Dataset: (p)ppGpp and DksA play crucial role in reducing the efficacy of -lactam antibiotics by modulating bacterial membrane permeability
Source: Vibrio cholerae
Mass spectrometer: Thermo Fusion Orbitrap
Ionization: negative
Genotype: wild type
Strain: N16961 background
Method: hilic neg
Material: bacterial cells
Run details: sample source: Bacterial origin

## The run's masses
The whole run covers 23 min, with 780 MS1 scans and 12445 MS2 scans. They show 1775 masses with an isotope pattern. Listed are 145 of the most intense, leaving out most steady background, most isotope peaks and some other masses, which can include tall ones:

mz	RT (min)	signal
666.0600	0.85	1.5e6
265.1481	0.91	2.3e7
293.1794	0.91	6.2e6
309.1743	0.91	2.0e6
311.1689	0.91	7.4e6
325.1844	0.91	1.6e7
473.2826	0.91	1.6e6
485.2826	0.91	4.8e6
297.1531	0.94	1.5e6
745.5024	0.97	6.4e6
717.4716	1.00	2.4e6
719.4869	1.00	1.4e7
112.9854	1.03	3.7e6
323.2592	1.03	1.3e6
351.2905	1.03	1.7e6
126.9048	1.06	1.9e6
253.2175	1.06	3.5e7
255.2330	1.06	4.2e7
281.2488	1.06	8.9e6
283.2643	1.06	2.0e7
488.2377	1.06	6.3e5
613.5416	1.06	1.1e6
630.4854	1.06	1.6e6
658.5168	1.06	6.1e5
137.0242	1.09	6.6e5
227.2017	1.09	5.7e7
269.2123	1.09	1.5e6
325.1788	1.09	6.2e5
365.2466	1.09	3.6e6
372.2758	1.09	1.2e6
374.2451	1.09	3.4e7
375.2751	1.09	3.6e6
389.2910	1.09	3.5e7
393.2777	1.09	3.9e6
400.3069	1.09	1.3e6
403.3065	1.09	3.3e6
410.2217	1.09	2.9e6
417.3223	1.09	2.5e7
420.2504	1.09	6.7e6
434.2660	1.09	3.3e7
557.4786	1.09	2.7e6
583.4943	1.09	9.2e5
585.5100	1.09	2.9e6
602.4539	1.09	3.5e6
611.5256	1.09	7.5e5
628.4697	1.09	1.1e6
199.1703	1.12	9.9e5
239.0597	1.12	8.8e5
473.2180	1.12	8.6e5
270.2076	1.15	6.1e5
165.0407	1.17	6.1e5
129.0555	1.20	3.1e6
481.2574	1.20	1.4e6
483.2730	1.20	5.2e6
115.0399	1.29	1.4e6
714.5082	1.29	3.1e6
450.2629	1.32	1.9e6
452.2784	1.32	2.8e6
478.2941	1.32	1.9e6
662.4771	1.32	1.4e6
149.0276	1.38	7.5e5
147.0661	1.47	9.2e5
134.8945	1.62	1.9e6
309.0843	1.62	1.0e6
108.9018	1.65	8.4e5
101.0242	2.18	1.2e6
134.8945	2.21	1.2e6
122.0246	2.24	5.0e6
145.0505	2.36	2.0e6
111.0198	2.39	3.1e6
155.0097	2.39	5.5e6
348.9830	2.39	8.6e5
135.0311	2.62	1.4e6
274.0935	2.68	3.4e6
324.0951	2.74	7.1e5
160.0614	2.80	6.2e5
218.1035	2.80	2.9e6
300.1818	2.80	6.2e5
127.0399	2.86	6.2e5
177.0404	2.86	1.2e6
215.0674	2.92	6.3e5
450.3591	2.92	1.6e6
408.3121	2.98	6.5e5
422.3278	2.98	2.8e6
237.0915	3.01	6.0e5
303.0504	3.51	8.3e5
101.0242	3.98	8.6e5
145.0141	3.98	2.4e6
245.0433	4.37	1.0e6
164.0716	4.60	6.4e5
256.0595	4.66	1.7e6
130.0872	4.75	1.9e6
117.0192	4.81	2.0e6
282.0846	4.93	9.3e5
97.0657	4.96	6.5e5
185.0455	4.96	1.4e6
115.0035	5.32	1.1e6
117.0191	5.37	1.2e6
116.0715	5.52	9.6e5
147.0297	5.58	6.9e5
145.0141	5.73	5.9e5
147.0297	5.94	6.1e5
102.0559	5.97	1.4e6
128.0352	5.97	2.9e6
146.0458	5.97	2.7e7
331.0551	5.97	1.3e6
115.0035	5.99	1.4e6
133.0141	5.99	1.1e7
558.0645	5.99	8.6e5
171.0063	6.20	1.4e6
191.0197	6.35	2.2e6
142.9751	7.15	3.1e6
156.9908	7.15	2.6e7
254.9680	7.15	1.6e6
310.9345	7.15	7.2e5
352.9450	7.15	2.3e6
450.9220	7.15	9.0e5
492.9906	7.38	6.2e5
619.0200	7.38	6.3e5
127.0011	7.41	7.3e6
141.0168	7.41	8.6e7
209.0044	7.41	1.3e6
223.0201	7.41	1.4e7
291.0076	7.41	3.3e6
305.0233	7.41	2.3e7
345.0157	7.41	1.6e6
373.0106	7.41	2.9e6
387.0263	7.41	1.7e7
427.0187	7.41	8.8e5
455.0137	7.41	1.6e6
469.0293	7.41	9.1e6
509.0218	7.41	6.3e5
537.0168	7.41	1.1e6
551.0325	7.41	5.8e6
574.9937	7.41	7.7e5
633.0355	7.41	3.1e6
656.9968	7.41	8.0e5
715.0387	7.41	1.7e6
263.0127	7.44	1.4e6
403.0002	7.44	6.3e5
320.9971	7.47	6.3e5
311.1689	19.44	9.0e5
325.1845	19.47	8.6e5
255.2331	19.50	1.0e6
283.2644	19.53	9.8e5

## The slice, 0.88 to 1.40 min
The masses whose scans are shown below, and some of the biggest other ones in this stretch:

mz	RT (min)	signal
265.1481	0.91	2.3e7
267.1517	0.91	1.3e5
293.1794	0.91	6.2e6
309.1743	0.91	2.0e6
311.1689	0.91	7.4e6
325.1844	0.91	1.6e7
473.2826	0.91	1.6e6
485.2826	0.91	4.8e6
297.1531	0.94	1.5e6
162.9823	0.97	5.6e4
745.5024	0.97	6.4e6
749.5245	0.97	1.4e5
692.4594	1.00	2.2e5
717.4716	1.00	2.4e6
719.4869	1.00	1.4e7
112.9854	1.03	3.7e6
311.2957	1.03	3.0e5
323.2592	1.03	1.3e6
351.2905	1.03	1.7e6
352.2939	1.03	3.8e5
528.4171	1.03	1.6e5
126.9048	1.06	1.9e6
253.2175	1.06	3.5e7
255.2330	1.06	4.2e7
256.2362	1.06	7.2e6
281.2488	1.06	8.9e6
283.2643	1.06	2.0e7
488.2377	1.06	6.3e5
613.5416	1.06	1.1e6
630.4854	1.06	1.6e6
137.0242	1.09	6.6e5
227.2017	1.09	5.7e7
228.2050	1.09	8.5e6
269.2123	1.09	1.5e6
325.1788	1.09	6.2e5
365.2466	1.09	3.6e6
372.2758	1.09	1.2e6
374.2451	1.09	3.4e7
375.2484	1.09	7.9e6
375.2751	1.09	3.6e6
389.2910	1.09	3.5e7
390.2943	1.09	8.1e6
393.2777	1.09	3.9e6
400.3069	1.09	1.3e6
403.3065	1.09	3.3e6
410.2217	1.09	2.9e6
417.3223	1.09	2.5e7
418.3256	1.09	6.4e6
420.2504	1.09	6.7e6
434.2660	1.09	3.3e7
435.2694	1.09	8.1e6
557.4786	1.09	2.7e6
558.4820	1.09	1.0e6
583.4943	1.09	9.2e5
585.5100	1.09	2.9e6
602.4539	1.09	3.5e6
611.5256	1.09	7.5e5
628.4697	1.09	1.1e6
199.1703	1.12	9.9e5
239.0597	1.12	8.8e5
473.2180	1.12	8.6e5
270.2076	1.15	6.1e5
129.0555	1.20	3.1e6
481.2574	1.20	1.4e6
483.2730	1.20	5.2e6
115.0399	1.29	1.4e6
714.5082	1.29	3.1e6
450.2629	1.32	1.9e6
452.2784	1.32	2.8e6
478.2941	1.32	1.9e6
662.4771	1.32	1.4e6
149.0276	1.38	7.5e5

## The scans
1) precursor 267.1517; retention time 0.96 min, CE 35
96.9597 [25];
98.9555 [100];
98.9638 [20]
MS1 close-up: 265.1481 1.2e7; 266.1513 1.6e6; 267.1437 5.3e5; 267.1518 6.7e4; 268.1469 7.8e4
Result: Likely inorganic or metal-containing ion. Estimated probability 0.80. The spectrum may be mixed.

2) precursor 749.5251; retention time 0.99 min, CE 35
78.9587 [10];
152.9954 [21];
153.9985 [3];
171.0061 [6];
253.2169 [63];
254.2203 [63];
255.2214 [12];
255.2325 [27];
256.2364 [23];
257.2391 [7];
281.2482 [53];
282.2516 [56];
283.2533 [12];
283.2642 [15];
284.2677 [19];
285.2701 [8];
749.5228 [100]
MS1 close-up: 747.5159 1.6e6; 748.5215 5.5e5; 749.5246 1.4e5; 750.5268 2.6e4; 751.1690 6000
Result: Ion formula probably C40H76O10P-.

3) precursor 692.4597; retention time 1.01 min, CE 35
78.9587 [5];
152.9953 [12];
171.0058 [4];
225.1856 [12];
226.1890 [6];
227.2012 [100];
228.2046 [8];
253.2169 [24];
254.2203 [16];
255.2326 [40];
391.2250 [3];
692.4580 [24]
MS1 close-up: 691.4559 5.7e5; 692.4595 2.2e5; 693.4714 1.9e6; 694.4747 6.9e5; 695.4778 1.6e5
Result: Ion formula probably C36H68O10P-.

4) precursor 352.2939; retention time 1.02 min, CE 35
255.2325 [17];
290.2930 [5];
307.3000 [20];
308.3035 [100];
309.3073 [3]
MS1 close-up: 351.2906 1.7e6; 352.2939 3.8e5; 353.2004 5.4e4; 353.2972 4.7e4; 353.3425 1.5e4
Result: Composition C22H39O3-; not identified further. The selected precursor is its M+1 isotope peak.

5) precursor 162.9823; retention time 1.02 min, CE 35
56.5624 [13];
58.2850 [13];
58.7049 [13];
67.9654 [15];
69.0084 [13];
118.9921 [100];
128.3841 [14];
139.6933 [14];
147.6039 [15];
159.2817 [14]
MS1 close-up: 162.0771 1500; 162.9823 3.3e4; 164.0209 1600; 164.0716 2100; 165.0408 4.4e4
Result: Ion formula probably C3F5O2-. This scan alone may not settle the call. Some main peaks are unassigned, so the spectrum may be mixed.

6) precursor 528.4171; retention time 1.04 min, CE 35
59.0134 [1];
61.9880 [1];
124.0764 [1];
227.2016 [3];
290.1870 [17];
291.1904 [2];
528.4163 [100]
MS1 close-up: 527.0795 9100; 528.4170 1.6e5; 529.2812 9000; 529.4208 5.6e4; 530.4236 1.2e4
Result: Ranked ion formulas (unconfirmed): C32H54N3O3-, score 0.66. Top candidate: [M-H]- of C32H55N3O3. If C32H54N3O3-: assigned product ions: 290.1870 C16H24N3O2-, 227.2016 C14H27O2-, 59.0134 C2H3O2-.

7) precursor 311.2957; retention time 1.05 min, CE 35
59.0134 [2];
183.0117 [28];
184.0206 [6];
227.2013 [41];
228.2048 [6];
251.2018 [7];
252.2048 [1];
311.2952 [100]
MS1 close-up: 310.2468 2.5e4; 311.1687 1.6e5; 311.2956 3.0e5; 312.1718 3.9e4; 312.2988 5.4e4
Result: Ion formula probably C20H39O2-.

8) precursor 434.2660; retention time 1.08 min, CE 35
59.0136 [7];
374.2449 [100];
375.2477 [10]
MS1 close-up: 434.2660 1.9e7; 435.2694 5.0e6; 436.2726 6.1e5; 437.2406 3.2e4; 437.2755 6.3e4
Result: C23H36N3O5-; most likely C21H33N3O3 as [M+CH3COO]-. No structure assigned.

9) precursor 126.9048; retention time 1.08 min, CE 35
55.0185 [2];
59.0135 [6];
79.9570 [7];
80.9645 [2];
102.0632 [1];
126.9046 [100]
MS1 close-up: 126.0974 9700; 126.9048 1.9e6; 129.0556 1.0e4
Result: Unknown.

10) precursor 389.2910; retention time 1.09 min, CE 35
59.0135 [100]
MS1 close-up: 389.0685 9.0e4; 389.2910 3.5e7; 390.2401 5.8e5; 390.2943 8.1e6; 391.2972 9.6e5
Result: Composition C21H41O6-; not identified further. This scan alone may not settle the call. Estimated probability 0.95.
Fragment ions: m/z 59.0135 C2H3O2-

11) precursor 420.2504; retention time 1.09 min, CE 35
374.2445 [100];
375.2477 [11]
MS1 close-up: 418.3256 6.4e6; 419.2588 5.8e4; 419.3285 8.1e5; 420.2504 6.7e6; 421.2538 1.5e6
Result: Appears at about the same time as scan 8, and the two masses fit one molecule, C21H33N3O3, as [M+CH3COO]- there and [M+HCOO]- here. That would make the ion C22H34N3O5-.
Fragment ions: m/z 374.2445 C21H32N3O3- (loss of CH2O2)

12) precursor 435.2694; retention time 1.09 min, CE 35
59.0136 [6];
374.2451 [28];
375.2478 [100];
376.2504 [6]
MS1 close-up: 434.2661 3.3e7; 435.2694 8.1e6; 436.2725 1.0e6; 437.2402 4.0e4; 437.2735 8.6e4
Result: Ion formula probably C23H36N3O5-. The selected precursor is its M+1 isotope peak.

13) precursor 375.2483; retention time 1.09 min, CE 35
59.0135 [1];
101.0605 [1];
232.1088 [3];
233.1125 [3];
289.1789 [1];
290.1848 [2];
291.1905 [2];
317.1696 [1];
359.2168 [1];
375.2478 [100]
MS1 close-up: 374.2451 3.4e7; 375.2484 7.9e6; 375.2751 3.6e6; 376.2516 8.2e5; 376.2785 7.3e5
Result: Ion formula probably C21H32N3O3-. The selected precursor is its M+1 isotope peak.

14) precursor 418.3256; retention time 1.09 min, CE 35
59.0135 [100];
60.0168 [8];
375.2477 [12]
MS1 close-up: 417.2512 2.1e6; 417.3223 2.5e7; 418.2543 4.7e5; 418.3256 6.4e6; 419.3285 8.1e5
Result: Composition C23H45O6-; not identified further. The selected precursor is its M+1 isotope peak. Estimated probability 0.96.

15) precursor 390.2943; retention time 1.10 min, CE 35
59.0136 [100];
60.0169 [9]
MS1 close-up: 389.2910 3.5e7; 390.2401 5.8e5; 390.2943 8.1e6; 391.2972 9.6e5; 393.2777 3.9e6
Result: Composition C21H41O6-; not identified further. The selected precursor is its M+1 isotope peak. Estimated probability 0.95.

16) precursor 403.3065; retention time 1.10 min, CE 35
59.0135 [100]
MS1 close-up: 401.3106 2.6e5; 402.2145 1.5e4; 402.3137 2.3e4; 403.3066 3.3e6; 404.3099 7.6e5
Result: Ion formula probably C22H43O6-. This scan alone may not settle the call. Estimated probability 0.84.
Fragment ions: m/z 59.0135 C2H3O2-

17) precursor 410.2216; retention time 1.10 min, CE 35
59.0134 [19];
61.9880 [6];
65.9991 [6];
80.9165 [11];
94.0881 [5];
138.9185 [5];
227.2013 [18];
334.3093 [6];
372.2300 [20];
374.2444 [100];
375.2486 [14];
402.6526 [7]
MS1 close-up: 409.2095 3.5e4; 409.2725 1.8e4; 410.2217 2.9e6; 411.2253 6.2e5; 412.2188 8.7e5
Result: Elutes with scan 8, and the two masses fit one molecule, C21H33N3O3, as [M+CH3COO]- there and [M+Cl]- here. [M+Cl]- of C21H33N3O3; best candidate, uncertain: CC(C)(C)C(=O)Nc1cc(NC(=O)C(C)(C)C)cc(NC(=O)C(C)(C)C)c1. Another ion of the same compound would help confirm this. Estimated probability 0.59.
Fragment ions: m/z 59.0134 C2H3O2- | m/z 65.9991 C3NO- | m/z 227.2013 C14H27O2- | m/z 374.2444 C21H32N3O3- (loss of HCl)

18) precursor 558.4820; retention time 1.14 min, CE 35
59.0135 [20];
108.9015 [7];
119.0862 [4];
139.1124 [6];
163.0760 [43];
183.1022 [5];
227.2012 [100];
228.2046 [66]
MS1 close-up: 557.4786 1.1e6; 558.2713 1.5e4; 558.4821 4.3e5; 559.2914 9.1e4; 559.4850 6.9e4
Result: No confident match or formula.

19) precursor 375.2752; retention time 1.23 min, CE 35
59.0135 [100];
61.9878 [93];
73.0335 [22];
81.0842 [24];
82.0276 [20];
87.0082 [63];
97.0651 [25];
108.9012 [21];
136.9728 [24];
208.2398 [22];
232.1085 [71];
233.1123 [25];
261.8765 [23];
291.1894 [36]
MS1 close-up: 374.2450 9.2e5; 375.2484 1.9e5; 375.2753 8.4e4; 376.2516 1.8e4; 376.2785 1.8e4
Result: Comes out with scan 10, and the two masses fit one molecule, C19H38O4, as [M+CH3COO]- there and [M+HCOO]- here. So this ion is probably C20H39O6-.

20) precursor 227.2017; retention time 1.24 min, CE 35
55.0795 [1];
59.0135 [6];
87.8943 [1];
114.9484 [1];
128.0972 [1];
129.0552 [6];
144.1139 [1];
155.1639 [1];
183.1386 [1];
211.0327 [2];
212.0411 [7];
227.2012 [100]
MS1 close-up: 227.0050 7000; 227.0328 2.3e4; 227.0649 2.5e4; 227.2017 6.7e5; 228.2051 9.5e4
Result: Composition C14H27O2-; not identified further. Possibly formed in the source.

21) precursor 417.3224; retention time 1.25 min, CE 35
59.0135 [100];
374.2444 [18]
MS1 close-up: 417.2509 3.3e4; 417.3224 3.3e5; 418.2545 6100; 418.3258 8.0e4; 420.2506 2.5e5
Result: Composition C23H45O6-; not identified further. Estimated probability 0.98.
Fragment ions: m/z 59.0135 C2H3O2-

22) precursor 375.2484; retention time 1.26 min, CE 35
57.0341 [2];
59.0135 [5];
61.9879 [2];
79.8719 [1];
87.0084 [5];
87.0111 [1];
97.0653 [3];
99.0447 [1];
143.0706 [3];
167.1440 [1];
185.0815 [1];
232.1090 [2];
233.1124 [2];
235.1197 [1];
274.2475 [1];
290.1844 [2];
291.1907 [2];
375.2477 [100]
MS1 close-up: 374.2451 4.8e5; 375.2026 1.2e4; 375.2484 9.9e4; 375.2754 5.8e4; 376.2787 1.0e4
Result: Ion formula probably C21H32N3O3-. The selected precursor is its M+1 isotope peak. Estimated probability 0.88.

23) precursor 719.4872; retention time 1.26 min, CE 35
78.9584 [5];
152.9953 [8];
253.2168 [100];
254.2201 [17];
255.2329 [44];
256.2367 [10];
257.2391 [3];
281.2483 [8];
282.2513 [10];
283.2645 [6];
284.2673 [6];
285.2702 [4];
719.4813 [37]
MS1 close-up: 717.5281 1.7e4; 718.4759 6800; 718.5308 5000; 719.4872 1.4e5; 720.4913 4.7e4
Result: The fragments point to phosphatidylglycerol (or its isomer BMP): PG 16:0_16:1, C38H73O10P, [M-H]-. Chain lengths come from the fragments; sn-positions and double-bond positions are open.
Fragment ions: m/z 78.9584 O3P- | m/z 152.9953 C3H6O5P- | m/z 253.2168 C16H29O2- | m/z 255.2329 C16H31O2- | m/z 281.2483 C18H33O2- | m/z 719.4813 C38H72O10P- precursor

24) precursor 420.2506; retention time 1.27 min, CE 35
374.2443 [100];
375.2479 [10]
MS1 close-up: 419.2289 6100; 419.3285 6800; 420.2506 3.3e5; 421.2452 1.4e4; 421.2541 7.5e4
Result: Elutes with scan 17, and together they fit one molecule, C21H33N3O3, as [M+Cl]- there and [M+HCOO]- here. That would make the ion C22H34N3O5-.
Fragment ions: m/z 374.2443 C21H32N3O3- (loss of CH2O2)

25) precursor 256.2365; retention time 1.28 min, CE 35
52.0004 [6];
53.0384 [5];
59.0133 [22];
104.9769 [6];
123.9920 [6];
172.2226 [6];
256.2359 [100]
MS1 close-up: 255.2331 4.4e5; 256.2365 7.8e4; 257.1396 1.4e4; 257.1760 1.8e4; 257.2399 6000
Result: Composition C16H31O2-; not identified further. The selected precursor is its M+1 isotope peak.

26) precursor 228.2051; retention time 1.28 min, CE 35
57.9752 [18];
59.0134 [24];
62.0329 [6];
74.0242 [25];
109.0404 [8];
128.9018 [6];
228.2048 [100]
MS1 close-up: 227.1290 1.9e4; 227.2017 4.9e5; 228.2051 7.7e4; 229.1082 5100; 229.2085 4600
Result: Composition C14H27O2-; not identified further. The selected precursor is its M+1 isotope peak.

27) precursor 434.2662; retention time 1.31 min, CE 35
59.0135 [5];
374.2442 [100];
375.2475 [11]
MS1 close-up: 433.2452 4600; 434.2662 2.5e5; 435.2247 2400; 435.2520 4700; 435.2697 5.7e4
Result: C23H36N3O5-; most likely C21H33N3O3 as [M+CH3COO]-. No structure assigned. Estimated probability 0.78.
Fragment ions: m/z 59.0135 C2H3O2- | m/z 374.2442 C21H32N3O3- (loss of C2H4O2)
Possible structures for C21H33N3O3 [M+CH3COO]- (probability): CC(C)(C)C(=O)Nc1cc(NC(=O)C(C)(C)C)cc(NC(=O)C(C)(C)C)c1 31% | N-[3,5-bis(3-methylbutanoylamino)phenyl]-3-methylbutanamide, CC(C)CC(=O)Nc1cc(NC(=O)CC(C)C)cc(NC(=O)CC(C)C)c1 4% | something else 65%

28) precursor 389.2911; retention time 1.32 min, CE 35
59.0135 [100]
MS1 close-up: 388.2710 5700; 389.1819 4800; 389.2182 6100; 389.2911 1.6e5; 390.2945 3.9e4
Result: Ion formula probably C21H41O6-. Estimated probability 0.82.
Fragment ions: m/z 59.0135 C2H3O2-

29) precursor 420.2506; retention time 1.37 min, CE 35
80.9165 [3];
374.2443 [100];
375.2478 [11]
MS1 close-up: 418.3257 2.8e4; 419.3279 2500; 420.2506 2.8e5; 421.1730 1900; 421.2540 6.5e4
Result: This mass peaks at the same time as that of scan 17, and the two masses fit one molecule, C21H33N3O3, as [M+Cl]- there and [M+HCOO]- here. The ion is then C22H34N3O5-.
Fragment ions: m/z 374.2443 C21H32N3O3- (loss of CH2O2)

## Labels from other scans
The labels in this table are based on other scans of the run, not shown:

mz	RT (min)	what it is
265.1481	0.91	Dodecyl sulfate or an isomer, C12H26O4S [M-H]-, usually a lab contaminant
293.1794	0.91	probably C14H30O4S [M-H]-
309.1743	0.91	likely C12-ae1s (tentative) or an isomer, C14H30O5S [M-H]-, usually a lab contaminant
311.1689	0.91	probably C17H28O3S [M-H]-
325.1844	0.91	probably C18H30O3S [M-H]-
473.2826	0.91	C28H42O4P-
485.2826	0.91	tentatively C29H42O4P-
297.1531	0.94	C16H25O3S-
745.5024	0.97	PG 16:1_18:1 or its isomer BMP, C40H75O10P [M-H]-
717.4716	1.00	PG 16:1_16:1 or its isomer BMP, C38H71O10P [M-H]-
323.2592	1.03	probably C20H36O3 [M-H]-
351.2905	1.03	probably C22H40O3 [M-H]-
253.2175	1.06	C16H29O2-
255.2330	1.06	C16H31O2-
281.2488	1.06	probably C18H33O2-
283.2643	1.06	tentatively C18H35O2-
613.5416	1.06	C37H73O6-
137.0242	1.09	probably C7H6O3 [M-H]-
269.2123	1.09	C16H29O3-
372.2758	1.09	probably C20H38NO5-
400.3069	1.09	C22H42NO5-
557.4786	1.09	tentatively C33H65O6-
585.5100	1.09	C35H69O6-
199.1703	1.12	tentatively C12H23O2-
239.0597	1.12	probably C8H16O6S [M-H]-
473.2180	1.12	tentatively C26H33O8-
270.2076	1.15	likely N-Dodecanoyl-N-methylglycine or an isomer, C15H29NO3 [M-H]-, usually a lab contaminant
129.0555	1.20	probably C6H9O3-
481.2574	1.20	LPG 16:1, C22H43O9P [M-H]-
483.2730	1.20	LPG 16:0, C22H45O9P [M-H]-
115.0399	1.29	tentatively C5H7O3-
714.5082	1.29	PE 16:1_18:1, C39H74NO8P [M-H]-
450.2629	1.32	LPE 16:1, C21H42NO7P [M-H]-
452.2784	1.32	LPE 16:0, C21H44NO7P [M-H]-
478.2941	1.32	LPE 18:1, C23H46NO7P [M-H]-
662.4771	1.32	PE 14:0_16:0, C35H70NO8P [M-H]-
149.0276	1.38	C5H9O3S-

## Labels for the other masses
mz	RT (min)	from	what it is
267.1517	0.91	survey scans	probably an isotope peak of 265.1481
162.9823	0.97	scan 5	tentatively C3F5O2- (the spectrum may be mixed)
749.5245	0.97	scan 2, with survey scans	probably an isotope peak of 747.5170
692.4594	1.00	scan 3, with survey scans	probably an isotope peak of 691.4559
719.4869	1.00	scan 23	PG 16:0_16:1 or its isomer BMP, C38H73O10P [M-H]-
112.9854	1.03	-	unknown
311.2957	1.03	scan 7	tentatively C20H39O2-
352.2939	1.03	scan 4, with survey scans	probably an isotope peak of 351.2905
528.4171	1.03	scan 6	unknown
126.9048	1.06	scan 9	unknown
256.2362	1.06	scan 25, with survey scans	probably an isotope peak of 255.2330
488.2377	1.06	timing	probably [M+CF3COO]- of the molecule that gives 410.2217 (C21H33N3O3), usually a lab contaminant
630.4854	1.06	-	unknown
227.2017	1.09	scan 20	probably C14H27O2-
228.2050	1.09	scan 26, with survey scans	probably an isotope peak of 227.2017
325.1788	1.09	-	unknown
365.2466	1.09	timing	probably [M+Cl]- of the molecule that gives 389.2910 (C19H38O4)
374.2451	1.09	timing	probably [M-H]- of the molecule that gives 410.2217 (C21H33N3O3), usually a lab contaminant
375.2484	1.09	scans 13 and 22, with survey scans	probably an isotope peak of 374.2451
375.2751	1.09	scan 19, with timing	probably [M+HCOO]- of the molecule that gives 389.2910 (C19H38O4)
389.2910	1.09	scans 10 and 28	probably C21H41O6-, which with 375.2751 and 365.2466 fits [M+CH3COO]- of C19H38O4
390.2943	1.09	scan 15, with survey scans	probably an isotope peak of 389.2910
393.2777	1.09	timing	probably [M+Cl]- of the molecule that gives 417.3223 (C21H42O4)
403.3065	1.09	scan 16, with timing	probably [M+HCOO]- of the molecule that gives 417.3223 (C21H42O4)
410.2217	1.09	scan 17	tentatively CC(C)(C)C(=O)Nc1cc(NC(=O)C(C)(C)C)cc(NC(=O)C(C)(C)C)c1, C21H33N3O3 [M+Cl]-, usually a lab contaminant
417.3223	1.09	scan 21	C23H45O6-, which with 403.3065 and 393.2777 fits [M+CH3COO]- of C21H42O4
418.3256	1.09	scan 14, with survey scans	probably an isotope peak of 417.3223
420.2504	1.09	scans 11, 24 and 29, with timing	probably [M+HCOO]- of the molecule that gives 410.2217 (C21H33N3O3), usually a lab contaminant
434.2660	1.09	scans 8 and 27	probably C21H33N3O3 [M+CH3COO]-
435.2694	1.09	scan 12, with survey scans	probably an isotope peak of 434.2660
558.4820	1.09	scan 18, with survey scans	probably an isotope peak of 557.4786
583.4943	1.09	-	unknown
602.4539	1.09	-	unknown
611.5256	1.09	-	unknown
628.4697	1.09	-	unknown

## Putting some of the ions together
- At 1.09 min, 4 masses probably come from one molecule, tentatively CC(C)(C)C(=O)Nc1cc(NC(=O)C(C)(C)C)cc(NC(=O)C(C)(C)C)c1 (C21H33N3O3), usually a lab contaminant: 410.2217 [M+Cl]-, 374.2451 [M-H]-, 420.2504 [M+HCOO]- and 488.2377 [M+CF3COO]-.
- At 1.09 min, 3 masses probably come from one molecule, C19H38O4: 389.2910 [M+CH3COO]-, 375.2751 [M+HCOO]- and 365.2466 [M+Cl]-.
- At 1.09 min, 3 masses probably come from one molecule, C21H42O4: 417.3223 [M+CH3COO]-, 403.3065 [M+HCOO]- and 393.2777 [M+Cl]-.